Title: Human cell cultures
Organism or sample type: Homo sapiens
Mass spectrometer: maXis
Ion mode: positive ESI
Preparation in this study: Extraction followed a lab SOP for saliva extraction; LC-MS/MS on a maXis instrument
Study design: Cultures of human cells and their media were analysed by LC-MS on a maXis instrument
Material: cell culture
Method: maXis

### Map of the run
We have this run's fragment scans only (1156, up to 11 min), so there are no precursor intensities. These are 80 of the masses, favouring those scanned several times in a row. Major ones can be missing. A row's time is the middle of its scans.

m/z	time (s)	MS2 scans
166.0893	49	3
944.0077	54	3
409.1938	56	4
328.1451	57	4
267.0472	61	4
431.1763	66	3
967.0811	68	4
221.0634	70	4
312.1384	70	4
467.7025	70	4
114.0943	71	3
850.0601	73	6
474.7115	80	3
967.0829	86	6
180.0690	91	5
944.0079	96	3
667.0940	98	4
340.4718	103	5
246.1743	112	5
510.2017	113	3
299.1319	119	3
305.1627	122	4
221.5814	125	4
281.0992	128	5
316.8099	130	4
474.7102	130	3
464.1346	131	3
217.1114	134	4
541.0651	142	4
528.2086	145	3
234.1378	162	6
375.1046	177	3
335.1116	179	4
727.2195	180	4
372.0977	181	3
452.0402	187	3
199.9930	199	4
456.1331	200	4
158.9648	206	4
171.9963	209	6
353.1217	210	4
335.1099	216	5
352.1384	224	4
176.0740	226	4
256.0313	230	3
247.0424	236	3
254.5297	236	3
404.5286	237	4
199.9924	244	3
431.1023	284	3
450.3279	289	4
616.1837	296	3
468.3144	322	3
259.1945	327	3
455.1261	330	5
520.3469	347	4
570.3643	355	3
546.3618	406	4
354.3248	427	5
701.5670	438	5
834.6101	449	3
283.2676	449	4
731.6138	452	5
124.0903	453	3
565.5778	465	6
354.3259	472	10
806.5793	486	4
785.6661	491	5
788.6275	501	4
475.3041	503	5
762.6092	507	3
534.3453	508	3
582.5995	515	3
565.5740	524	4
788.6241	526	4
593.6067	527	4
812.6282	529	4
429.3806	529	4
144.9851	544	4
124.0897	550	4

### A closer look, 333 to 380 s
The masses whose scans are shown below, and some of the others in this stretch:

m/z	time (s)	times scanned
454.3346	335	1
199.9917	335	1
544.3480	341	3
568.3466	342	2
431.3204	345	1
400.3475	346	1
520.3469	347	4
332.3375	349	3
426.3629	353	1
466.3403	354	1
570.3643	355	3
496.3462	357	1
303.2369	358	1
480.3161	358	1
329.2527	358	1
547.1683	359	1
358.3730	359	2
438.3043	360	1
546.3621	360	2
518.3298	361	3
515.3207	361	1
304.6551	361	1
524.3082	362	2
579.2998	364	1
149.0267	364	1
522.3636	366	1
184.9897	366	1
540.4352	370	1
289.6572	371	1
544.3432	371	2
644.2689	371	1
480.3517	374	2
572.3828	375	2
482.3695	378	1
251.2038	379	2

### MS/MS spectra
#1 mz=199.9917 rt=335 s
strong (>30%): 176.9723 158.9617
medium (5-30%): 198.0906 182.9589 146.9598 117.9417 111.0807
Likely inorganic or metal-containing ion. (p = 0.80)

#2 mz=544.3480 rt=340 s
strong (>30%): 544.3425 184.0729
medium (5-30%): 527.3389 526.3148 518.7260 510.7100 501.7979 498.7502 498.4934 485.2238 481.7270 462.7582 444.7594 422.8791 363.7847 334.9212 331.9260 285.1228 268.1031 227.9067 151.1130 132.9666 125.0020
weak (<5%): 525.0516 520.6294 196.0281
Likely the lipid LPC 20:4 (C28H50NO7P, [M+H]+). This scan alone may not settle the call. (p = 0.74).
Peak assignments: 125.0020 C2H6O4P+ | 151.1130 C10H15O+ | 184.0729 C5H15NO4P+ | 544.3425 C28H51NO7P+ precursor

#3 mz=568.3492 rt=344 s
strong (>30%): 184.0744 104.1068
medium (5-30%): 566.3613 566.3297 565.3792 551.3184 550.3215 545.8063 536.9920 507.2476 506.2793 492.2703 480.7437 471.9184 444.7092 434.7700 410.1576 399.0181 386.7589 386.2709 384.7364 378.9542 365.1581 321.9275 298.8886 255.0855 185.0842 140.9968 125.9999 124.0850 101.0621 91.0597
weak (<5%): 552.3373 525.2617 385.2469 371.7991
Likely the lipid LPC 22:6 (C30H50NO7P, [M+H]+). This scan alone may not settle the call. (p = 0.74).
Peak assignments: 104.1068 C5H14NO+ | 140.9968 C2H6O5P+ | 184.0744 C5H15NO4P+ | 551.3184 C30H48O7P+

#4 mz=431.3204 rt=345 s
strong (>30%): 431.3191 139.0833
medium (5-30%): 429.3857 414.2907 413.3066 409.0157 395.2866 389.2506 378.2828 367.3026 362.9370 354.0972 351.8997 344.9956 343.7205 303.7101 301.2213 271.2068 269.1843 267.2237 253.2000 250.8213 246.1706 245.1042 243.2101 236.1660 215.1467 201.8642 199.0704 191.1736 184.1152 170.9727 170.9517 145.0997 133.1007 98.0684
Ion formula probably C27H43O4+. The call may need more than this one scan. Much of the strong signal is not assigned to this ion.

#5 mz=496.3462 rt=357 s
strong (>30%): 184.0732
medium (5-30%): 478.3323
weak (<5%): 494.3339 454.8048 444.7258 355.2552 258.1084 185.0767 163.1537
Ion formula C24H51NO7P+; adduct and structure open. This scan alone may not settle the call. (p = 0.92).
Peak assignments: 184.0732 C5H15NO4P+ | 478.3323 C24H49NO6P+

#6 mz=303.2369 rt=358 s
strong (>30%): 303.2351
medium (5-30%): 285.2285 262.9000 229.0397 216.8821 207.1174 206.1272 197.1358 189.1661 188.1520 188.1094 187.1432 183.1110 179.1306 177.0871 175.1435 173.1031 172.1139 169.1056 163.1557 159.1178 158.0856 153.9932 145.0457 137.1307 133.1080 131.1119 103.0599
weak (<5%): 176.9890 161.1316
Ion formula probably C20H31O2+. This scan alone may not settle the call. Much of the strong signal is not assigned to this ion.

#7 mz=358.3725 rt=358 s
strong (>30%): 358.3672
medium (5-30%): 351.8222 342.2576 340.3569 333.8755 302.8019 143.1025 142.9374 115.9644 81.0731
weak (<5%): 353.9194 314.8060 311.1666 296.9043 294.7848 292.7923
Ion formula probably C22H48NO2+. This scan alone may not settle the call.

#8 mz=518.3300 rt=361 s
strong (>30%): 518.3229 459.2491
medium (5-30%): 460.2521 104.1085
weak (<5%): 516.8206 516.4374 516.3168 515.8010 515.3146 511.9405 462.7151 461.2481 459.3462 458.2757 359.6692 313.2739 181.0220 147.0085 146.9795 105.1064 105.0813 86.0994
Likely the lipid LPC 16:0 (C24H50NO7P, [M+Na]+). This scan alone may not settle the call. (p = 0.83).
Peak assignments: 104.1085 C5H14NO+ | 313.2739 C19H37O3+ | 459.2491 C21H41NaO7P+ | 518.3229 C24H50NNaO7P+ precursor

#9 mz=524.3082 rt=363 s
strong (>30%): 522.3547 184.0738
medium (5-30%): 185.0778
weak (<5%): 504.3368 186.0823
Likely formula C24H46NO9P ([M+H]+, ion C24H47NO9P+). (p = 0.81). Class: Glycerophospholipids. This scan alone may not settle the call.
Peak assignments: 184.0738 C5H15NO4P+

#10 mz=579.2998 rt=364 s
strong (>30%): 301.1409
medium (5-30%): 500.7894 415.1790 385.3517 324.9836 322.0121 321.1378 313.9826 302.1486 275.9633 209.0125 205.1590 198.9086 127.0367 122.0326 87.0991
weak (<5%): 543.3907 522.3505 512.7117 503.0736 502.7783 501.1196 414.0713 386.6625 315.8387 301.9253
Ion formula probably C32H44NaO8+. This scan alone may not settle the call. (p = 0.85).
Peak assignments: 127.0367 C4H8NaO3+ | 301.1409 C16H22NaO4+ | 321.1378 C17H21O6+

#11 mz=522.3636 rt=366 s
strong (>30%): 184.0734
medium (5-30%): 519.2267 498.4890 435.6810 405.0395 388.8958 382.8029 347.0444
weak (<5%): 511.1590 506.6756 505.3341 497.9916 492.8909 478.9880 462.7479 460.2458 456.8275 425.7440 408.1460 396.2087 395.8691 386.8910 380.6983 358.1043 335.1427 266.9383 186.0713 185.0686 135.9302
Ion formula C26H53NO7P+; adduct and structure open. (p = 0.94). Class: Glycerophospholipids. This scan alone may not settle the call.
Peak assignments: 184.0734 C5H15NO4P+

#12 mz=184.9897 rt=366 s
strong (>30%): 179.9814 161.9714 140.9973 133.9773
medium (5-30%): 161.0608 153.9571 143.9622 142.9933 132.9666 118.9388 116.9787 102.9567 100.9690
Likely inorganic or metal-containing ion. (p = 0.80)

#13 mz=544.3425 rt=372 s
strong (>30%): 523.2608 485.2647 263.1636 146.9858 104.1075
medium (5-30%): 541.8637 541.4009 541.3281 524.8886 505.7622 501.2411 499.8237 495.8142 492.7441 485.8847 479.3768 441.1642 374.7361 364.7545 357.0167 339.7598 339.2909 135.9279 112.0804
A weak lead: LPC 18:1, C26H52NO7P, [M+Na]+.

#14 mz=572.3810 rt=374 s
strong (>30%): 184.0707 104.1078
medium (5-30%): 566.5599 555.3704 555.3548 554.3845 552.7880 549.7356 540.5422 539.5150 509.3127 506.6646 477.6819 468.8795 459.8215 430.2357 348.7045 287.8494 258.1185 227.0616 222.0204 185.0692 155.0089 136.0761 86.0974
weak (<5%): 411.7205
Ion formula C30H55NO7P+; adduct and structure open. This scan alone may not settle the call.

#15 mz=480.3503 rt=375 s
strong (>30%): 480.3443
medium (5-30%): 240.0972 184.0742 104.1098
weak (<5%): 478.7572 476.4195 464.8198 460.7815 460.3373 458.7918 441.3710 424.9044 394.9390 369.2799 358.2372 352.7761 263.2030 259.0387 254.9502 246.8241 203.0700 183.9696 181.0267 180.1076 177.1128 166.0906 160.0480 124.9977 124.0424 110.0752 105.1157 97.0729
Likely formula C24H50NO6P ([M+H]+, ion C24H51NO6P+).

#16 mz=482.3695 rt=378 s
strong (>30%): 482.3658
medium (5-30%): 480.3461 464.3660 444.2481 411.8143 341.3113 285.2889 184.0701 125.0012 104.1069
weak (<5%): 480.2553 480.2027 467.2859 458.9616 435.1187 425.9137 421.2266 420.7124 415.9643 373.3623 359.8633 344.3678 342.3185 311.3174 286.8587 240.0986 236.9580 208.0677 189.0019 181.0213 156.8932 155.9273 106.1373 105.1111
Ion formula C24H53NO6P+; adduct and structure open. This scan alone may not settle the call.

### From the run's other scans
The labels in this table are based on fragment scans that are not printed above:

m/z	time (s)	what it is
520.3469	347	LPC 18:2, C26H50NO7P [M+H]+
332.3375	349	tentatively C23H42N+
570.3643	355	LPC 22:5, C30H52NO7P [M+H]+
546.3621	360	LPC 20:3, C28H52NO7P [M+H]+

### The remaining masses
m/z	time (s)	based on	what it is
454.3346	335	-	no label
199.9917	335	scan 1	probably an inorganic or metal-containing ion
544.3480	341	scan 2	likely LPC 20:4, C28H50NO7P [M+H]+
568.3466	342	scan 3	likely LPC 22:6, C30H50NO7P [M+H]+
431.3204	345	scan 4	tentatively C27H43O4+ (the spectrum may be mixed)
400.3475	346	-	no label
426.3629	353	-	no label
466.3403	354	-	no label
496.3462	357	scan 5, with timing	probably [M+H]+ of the molecule that gives 518.3298 (likely LPC 16:0)
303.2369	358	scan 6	tentatively C20H31O2+ (the spectrum may be mixed)
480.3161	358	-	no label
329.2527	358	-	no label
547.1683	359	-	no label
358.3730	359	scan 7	tentatively C22H48NO2+
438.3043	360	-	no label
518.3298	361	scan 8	likely LPC 16:0, C24H50NO7P [M+Na]+
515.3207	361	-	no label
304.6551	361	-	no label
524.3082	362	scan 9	probably C24H46NO9P [M+H]+
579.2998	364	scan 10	tentatively C32H44NaO8+
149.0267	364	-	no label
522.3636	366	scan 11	probably C26H53NO7P+
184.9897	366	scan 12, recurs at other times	probably an inorganic or metal-containing ion (perhaps background, or a peak's tail)
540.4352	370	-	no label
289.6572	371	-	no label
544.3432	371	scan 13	tentatively LPC 18:1, C26H52NO7P [M+Na]+
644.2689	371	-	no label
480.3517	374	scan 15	probably C24H50NO6P [M+H]+
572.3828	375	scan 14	probably C30H55NO7P+
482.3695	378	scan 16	probably C24H53NO6P+
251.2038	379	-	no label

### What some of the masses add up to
- At 361 s, 2 masses probably come from one molecule, likely LPC 16:0 (C24H50NO7P): 518.3298 [M+Na]+ and 496.3462 [M+H]+.